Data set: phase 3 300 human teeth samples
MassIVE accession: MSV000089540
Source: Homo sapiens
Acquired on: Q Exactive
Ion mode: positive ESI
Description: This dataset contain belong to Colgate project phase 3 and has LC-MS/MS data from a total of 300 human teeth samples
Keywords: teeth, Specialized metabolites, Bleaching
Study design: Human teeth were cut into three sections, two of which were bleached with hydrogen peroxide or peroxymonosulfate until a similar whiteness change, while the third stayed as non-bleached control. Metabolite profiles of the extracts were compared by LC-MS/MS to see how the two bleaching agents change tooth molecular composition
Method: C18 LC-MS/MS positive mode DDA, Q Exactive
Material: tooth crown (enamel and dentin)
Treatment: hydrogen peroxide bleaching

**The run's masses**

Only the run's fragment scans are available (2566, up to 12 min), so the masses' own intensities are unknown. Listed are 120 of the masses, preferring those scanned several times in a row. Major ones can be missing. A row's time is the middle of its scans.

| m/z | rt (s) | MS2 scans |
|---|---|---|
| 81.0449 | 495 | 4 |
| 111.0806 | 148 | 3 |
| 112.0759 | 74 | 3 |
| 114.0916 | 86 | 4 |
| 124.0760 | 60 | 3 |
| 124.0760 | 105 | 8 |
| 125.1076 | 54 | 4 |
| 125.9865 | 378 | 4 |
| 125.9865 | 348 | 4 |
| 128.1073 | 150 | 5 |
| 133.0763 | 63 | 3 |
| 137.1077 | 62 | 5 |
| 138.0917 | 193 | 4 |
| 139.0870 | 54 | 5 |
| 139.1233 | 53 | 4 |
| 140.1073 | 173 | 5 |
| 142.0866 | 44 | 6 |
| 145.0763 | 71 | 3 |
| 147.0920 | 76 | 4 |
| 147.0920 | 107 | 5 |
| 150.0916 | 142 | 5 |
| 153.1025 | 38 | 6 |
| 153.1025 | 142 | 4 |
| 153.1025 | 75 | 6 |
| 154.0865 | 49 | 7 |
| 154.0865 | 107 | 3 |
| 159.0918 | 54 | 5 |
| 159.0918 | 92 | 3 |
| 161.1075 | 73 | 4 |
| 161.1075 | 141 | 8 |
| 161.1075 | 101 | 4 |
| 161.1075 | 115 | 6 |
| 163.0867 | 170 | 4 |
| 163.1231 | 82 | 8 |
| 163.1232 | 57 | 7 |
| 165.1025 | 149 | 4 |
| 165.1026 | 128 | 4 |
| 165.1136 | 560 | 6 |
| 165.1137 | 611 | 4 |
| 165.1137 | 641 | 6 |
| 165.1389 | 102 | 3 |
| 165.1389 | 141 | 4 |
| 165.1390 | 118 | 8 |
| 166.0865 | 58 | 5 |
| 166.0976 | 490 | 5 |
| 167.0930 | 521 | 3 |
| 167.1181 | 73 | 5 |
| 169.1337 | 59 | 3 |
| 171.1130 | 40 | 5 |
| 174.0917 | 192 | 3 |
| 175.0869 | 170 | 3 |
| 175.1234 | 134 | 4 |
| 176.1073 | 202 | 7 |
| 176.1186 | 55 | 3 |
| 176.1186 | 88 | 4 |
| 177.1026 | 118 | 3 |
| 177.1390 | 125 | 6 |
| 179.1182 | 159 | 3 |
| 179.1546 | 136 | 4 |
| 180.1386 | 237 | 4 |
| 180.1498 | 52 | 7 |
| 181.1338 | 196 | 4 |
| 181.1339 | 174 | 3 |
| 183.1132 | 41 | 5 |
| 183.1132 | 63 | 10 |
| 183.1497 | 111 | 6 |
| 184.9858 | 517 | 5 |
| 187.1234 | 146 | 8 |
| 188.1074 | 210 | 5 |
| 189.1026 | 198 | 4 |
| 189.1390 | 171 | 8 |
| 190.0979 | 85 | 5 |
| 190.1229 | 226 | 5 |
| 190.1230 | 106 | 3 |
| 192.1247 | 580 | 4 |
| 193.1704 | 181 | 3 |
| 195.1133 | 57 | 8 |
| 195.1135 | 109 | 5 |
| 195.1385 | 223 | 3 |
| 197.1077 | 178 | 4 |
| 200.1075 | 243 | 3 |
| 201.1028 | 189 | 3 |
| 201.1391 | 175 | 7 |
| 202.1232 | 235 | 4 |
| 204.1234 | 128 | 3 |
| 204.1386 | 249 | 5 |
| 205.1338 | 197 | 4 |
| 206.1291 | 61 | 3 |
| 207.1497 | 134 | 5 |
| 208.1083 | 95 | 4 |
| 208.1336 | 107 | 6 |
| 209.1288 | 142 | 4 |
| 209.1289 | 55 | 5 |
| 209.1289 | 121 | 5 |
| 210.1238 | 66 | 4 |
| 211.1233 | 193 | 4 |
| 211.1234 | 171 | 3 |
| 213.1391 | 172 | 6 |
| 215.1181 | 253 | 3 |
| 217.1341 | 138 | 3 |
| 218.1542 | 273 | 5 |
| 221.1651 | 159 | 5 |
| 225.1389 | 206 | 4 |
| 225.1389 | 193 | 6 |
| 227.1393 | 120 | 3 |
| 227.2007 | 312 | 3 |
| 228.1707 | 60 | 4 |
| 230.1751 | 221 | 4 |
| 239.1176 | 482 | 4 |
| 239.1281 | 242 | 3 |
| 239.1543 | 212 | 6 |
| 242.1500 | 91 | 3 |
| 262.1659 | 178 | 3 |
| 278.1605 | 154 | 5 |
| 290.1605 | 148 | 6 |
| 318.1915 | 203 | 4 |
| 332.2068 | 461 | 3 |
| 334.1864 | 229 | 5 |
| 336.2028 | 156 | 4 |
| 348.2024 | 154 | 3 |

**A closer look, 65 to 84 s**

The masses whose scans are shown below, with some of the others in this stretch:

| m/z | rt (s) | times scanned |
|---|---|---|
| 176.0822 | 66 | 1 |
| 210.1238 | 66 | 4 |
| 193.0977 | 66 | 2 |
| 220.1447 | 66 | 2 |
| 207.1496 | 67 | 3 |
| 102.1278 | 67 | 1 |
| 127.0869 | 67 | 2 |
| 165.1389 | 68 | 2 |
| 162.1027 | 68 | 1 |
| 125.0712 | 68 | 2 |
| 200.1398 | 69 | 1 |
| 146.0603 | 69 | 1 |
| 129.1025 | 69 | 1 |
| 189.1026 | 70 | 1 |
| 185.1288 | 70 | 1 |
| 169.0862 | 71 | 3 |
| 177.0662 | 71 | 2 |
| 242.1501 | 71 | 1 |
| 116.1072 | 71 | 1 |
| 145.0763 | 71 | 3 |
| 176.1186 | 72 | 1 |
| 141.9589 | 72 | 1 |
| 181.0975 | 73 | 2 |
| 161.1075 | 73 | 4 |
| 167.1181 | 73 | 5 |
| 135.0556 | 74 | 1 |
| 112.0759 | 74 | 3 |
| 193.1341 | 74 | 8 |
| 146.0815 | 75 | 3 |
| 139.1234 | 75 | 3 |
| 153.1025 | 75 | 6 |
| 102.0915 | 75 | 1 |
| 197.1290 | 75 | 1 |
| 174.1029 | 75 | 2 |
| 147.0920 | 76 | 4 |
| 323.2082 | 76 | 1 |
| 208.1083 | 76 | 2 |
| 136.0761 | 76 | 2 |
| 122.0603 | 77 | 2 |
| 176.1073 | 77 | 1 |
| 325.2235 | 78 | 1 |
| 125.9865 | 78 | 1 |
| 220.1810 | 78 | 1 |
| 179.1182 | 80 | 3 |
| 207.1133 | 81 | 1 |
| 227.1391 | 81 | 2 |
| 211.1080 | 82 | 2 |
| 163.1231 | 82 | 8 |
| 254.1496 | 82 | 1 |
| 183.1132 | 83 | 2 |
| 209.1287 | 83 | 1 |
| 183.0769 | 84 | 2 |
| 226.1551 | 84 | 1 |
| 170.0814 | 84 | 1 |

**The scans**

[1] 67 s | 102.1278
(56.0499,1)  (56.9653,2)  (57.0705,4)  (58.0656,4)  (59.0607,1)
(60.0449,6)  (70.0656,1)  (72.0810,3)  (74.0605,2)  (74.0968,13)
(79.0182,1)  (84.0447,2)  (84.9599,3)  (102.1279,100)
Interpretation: Assigned product ions: 74.0968 C4H12N+, 58.0656 C3H8N+. [M+H]+ of C6H15N, probably Triethylamine, CCN(CC)CC. Estimated probability 0.73. Likely class: Organonitrogen compounds.
Candidates for C6H15N [M+H]+, with the chance of each: Triethylamine, CCN(CC)CC: 73%; other: 27%

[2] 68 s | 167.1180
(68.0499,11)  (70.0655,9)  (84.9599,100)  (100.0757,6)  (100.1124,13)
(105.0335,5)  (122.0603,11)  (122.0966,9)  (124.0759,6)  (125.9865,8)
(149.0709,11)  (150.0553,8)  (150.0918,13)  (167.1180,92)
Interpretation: C9H15N2O+; most likely C9H14N2O as [M+H]+. No structure assigned.

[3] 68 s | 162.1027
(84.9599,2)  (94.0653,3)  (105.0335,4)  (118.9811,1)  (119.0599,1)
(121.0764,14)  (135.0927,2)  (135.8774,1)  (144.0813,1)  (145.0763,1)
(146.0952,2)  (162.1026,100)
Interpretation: Fragments: 135.0927 C8H11N2+, 121.0764 C7H9N2+, 94.0653 C6H8N+. Best ion formula, uncertain: C9H12N3+. Estimated probability 0.82.

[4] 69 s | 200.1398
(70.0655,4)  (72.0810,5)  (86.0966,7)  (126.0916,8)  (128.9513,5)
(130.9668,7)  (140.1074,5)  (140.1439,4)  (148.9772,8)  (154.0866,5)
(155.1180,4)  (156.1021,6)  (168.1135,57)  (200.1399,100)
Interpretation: Tentative formulas, best first: C9H18N3O2+ 0.18. Precursor loses CH4O to 168.1135. Small ions: 168.1135 C8H14N3O+, 156.1021 C8H14NO2+, 126.0916 C7H12NO+, 86.0966 C5H12N+, 72.0810 C4H10N+.

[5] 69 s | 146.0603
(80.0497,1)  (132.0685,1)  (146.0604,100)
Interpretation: Best ion formula, uncertain: C9H8NO+. This scan alone may not settle the call.

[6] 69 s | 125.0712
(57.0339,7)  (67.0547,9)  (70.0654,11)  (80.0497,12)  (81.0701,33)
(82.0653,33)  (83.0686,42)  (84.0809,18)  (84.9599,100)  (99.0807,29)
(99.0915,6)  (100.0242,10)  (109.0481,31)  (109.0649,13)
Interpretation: Ion formula C6H9N2O+; adduct and structure open. This scan alone may not settle the call. Much of the strong signal is not assigned to this ion.

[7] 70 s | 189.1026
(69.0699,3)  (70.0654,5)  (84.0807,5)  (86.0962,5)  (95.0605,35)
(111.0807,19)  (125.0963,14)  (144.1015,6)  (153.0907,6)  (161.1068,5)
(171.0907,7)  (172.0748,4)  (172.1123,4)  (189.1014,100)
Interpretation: Ion formula C11H13N2O+; adduct and structure open. This scan alone may not settle the call. Estimated probability 0.90.

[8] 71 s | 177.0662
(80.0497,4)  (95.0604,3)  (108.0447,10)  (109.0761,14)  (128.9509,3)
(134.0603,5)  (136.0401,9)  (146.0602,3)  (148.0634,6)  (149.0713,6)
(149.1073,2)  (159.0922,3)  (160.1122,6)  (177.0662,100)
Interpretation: Peaks explained: 136.0401 C7H6NO2+, 108.0447 C6H6NO+. Ion formula C9H9N2O2+; adduct and structure open. Estimated probability 0.99.

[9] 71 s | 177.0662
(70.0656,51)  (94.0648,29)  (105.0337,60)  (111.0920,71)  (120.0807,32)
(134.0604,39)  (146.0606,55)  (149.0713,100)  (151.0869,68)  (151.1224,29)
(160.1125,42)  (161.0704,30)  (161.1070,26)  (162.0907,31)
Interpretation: Assigned product ions: 149.0713 C8H9N2O+, 134.0604 C8H8NO+, 105.0337 C7H5O+. C9H9N2O2+; most likely C9H8N2O2 as [M+H]+. No structure assigned. Much of the strong signal is not assigned to this ion.

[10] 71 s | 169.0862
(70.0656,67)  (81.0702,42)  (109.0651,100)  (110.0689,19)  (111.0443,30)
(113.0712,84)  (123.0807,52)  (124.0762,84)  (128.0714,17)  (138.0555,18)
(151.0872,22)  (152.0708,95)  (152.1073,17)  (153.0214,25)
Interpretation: Precursor loses CH2O2 to 123.0807, C2H4O2 to 109.0651. Small ions: 124.0762 C7H10NO+, 123.0807 C8H11O+, 113.0712 C5H9N2O+, 109.0651 C7H9O+, 81.0702 C6H9+.

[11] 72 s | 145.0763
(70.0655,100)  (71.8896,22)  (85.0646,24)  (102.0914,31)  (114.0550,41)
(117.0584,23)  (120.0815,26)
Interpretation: Best ion formula, uncertain: C9H9N2+. This scan alone may not settle the call. Much of the strong signal is not assigned to this ion.

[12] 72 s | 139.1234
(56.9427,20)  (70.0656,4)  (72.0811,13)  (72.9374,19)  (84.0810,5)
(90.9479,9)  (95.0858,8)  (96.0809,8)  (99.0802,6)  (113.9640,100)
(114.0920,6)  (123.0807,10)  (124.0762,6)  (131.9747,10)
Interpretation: Ion formula C8H15N2+; adduct and structure open. This scan alone may not settle the call. Much of the strong signal is not assigned to this ion.

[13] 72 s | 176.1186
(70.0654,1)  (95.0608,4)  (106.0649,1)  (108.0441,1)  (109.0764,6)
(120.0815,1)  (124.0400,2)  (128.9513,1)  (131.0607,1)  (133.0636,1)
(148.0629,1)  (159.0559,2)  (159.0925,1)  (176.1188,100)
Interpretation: Fragments: 109.0764 C6H9N2+, 95.0608 C5H7N2+, 70.0654 C4H8N+. Ion formula C10H14N3+; adduct and structure open. Estimated probability 0.97.

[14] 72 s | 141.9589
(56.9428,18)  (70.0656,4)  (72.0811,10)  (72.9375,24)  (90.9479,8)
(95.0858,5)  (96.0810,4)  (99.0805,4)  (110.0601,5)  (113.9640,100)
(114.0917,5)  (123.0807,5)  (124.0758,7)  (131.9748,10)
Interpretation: Reads as iron adduct ion (FeC3H4NO2+). Estimated probability 0.97.

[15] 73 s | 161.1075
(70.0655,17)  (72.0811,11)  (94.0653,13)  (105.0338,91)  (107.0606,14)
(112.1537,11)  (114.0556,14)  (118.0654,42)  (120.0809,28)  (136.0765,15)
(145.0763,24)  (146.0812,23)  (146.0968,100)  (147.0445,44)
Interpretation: Fragment formulas: 120.0809 C8H10N+, 118.0654 C8H8N+. Best ion formula, uncertain: C10H13N2+.

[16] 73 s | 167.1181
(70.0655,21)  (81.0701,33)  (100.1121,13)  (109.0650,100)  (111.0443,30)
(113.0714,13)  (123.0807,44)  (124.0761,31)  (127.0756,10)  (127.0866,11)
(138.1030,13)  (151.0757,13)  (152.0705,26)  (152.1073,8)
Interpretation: Fragment formulas: 124.0761 C7H10NO+, 123.0807 C8H11O+, 113.0714 C5H9N2O+, 109.0650 C7H9O+, 81.0701 C6H9+, 70.0655 C4H8N+. Ion formula C9H15N2O+; adduct and structure open. Estimated probability 0.98.

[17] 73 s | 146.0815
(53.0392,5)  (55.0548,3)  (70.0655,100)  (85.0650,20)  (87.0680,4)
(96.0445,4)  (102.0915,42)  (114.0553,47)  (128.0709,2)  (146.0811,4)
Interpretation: Ion formula C6H12NO3+; adduct and structure open. Estimated probability 1.00.

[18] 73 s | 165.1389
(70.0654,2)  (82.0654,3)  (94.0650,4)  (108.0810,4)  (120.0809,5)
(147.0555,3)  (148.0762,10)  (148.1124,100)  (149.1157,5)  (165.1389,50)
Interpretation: Assigned ions: 148.1124 C10H14N+, 120.0809 C8H10N+, 94.0650 C6H8N+. Ion formula C10H17N2+; adduct and structure open. Estimated probability 1.00.

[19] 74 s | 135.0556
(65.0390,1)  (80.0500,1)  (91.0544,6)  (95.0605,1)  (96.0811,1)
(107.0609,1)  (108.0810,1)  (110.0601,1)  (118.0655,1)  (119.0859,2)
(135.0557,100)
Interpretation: Peaks explained: 107.0609 C6H7N2+, 80.0500 C5H6N+, 65.0390 C5H5+. Ion formula C7H7N2O+; adduct and structure open.

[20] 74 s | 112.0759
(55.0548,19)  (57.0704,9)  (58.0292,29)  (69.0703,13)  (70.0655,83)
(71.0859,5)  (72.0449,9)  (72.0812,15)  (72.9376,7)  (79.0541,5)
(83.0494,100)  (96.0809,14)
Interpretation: Assigned product ions: 83.0494 C5H7O+, 70.0655 C4H8N+, 69.0703 C5H9+, 58.0292 C2H4NO+, 57.0704 C4H9+, 55.0548 C4H7+. Ion formula C6H10NO+; adduct and structure open. Estimated probability 1.00.
Candidates, with the chance of each: 3-methyl-N-methylidenebut-2-enamide, C=NC(=O)C=C(C)C as [M+H]+: 6%; N-(hydroxymethyl)-3-methylbut-2-enamide, CC(C)=CC(=O)NCO as [M+H-H2O]+: 4%; other: 90%

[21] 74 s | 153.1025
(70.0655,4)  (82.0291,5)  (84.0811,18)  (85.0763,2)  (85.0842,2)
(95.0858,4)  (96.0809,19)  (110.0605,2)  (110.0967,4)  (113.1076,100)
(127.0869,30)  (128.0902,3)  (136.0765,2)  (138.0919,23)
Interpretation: Assigned ions: 127.0869 C6H11N2O+, 110.0967 C7H12N+, 96.0809 C6H10N+, 84.0811 C5H10N+, 82.0291 C4H4NO+. Best ion formula, uncertain: C8H13N2O+. Estimated probability 0.71.

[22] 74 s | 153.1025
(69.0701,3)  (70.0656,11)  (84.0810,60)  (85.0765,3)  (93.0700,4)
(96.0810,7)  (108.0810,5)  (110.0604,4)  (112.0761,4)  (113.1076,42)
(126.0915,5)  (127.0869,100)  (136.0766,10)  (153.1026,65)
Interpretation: Assigned product ions: 136.0766 C8H10NO+, 127.0869 C6H11N2O+, 84.0810 C5H10N+, 70.0656 C4H8N+. Best ion formula, uncertain: C8H13N2O+. Estimated probability 0.81.

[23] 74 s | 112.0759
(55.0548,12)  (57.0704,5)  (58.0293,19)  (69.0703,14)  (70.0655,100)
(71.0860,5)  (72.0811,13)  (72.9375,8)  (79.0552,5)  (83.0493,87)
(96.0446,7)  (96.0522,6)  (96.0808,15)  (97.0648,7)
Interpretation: Fragment formulas: 83.0493 C5H7O+, 70.0655 C4H8N+, 69.0703 C5H9+, 58.0293 C2H4NO+. Ion formula C6H10NO+; adduct and structure open. Estimated probability 1.00.

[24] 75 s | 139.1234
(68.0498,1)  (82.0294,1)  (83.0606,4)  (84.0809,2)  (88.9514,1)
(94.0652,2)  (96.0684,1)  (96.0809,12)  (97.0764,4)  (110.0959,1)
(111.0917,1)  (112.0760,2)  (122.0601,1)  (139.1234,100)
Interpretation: Fragment formulas: 97.0764 C5H9N2+, 96.0809 C6H10N+, 84.0809 C5H10N+, 83.0606 C4H7N2+. Ion formula C8H15N2+; adduct and structure open. Estimated probability 0.93.

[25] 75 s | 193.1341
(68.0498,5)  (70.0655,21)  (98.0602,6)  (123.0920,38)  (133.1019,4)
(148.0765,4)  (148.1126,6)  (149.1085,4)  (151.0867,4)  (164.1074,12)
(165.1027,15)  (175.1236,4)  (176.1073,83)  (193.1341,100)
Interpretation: Fragment formulas: 176.1073 C11H14NO+, 123.0920 C7H11N2+, 70.0655 C4H8N+. Ion formula C11H17N2O+; adduct and structure open. Estimated probability 0.96.

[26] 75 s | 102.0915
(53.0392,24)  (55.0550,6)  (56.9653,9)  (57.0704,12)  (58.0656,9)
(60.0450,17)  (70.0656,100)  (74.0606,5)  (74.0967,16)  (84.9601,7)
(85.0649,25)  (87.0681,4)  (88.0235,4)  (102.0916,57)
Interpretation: Fragment formulas: 85.0649 C5H9O+, 70.0656 C4H8N+, 60.0450 C2H6NO+, 53.0392 C4H5+. Ion formula C5H12NO+; adduct and structure open. Estimated probability 1.00.

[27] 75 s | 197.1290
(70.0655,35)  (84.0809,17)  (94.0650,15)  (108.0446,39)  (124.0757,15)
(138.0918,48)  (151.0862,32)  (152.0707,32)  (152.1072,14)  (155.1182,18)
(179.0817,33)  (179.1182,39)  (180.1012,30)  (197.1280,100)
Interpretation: Assigned ions: 179.1182 C10H15N2O+, 152.0707 C8H10NO2+, 151.0862 C8H11N2O+, 138.0918 C8H12NO+, 108.0446 C6H6NO+, 70.0655 C4H8N+. Ion formula C10H17N2O2+; adduct and structure open. May be an in-source fragment. Estimated probability 0.99.

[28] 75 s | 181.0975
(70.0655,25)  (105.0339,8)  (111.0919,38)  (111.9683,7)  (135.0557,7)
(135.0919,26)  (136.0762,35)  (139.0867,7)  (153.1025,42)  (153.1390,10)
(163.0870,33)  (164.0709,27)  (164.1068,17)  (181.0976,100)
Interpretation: Fragments: 163.0870 C9H11N2O+, 153.1025 C8H13N2O+, 136.0762 C8H10NO+, 111.0919 C6H11N2+. Ion formula C9H13N2O2+; adduct and structure open. Estimated probability 0.99.

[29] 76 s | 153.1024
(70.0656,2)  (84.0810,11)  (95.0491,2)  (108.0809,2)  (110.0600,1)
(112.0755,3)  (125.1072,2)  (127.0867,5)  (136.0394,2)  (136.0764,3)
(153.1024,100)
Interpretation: Fragments: 136.0764 C8H10NO+, 127.0867 C6H11N2O+, 84.0810 C5H10N+. Ion formula C8H13N2O+; adduct and structure open. Estimated probability 1.00.

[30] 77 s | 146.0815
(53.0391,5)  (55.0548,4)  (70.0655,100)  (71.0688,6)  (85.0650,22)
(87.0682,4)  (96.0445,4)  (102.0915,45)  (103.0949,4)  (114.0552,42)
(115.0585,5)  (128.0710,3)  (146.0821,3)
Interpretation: Assigned product ions: 114.0552 C5H8NO2+, 102.0915 C5H12NO+, 96.0445 C5H6NO+, 85.0650 C5H9O+, 70.0655 C4H8N+, 53.0391 C4H5+. Ion formula C6H12NO3+; adduct and structure open. Estimated probability 1.00.

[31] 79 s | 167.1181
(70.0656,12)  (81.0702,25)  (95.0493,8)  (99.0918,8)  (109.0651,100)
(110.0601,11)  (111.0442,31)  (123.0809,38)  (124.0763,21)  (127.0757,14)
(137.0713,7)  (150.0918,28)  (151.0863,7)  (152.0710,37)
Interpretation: Fragments: 150.0918 C9H12NO+, 124.0763 C7H10NO+, 123.0809 C8H11O+, 109.0651 C7H9O+, 81.0702 C6H9+, 70.0656 C4H8N+. Ion formula C9H15N2O+; adduct and structure open. Estimated probability 0.97.

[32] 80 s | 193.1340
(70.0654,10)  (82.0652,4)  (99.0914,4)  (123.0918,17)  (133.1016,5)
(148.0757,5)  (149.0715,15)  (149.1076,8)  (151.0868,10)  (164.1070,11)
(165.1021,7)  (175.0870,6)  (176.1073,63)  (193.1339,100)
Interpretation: Fragments: 176.1073 C11H14NO+, 164.1070 C10H14NO+, 149.0715 C8H9N2O+, 123.0918 C7H11N2+. Ion formula C11H17N2O+; adduct and structure open. Estimated probability 0.96.

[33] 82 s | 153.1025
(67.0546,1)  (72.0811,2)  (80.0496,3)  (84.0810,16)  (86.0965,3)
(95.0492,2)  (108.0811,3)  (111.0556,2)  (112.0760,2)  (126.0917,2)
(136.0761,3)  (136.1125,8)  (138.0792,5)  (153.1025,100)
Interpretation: C8H13N2O+; most likely C8H12N2O as [M+H]+. No structure assigned. Estimated probability 0.94.

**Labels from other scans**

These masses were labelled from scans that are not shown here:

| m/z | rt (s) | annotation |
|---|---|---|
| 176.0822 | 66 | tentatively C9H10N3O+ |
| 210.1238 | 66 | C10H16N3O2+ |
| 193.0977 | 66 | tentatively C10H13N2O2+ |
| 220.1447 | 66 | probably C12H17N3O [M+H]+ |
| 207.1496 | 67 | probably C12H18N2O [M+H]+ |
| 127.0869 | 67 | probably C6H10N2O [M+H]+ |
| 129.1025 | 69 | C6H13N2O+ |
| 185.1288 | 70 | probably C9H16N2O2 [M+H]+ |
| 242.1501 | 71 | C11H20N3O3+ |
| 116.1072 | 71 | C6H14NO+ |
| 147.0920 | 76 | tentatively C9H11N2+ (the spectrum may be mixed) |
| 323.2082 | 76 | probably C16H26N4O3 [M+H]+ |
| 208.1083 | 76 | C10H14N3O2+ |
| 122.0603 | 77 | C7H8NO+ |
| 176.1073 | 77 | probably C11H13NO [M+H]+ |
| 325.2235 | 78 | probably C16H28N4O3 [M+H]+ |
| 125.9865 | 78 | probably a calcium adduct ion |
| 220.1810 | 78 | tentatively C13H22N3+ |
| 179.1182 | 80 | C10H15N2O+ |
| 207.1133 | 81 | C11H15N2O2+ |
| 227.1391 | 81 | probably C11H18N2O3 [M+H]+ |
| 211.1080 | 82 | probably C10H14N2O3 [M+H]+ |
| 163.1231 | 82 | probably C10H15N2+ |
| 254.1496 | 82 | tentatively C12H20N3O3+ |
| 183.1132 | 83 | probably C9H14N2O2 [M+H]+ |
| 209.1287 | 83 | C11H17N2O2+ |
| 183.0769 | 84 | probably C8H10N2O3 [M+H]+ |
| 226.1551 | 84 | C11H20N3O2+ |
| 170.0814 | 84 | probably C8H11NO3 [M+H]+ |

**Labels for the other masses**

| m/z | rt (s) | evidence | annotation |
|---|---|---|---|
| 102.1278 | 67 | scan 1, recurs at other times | likely Triethylamine, C6H15N [M+H]+, usually a lab contaminant (perhaps background, or a peak's tail) |
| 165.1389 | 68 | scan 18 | C10H17N2+ |
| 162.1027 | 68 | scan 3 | tentatively C9H12N3+ |
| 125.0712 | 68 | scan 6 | probably C6H9N2O+ (the spectrum may be mixed) |
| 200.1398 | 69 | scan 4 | unassigned |
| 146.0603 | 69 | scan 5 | tentatively C9H8NO+ |
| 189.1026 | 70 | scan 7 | probably C11H13N2O+ |
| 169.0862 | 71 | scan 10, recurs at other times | unassigned (perhaps background, or a peak's tail) |
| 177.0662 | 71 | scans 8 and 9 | probably C9H8N2O2 [M+H]+ (the spectrum may be mixed) |
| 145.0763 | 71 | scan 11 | tentatively C9H9N2+ (the spectrum may be mixed) |
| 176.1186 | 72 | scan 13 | C10H14N3+ |
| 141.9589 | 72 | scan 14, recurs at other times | probably an iron adduct ion (perhaps background, or a peak's tail) |
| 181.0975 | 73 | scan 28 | C9H13N2O2+ |
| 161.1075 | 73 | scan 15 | tentatively C10H13N2+ |
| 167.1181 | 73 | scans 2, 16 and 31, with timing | probably [M+H-H2O]+ of the molecule that gives 185.1288 (C9H16N2O2) |
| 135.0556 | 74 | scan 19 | probably C7H7N2O+ |
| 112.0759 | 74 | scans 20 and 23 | C6H10NO+ |
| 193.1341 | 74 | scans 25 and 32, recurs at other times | C11H17N2O+ (perhaps background, or a peak's tail) |
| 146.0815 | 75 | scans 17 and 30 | C6H12NO3+ |
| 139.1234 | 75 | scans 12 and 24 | probably C8H15N2+ (the spectrum may be mixed) |
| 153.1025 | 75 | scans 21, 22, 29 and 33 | probably C8H12N2O [M+H]+ |
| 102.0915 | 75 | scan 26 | C5H12NO+ |
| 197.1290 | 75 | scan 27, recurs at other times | C10H17N2O2+ (perhaps background, or a peak's tail) |
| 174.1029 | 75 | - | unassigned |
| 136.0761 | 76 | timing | probably [M+H-NH3]+ of the molecule that gives 153.1025 (C8H12N2O) |

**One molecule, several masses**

- At 70 s, 2 masses probably come from one molecule, C9H16N2O2: 185.1288 [M+H]+ and 167.1181 [M+H-H2O]+.
- At 75 s, 2 masses probably come from one molecule, C8H12N2O: 153.1025 [M+H]+ and 136.0761 [M+H-NH3]+.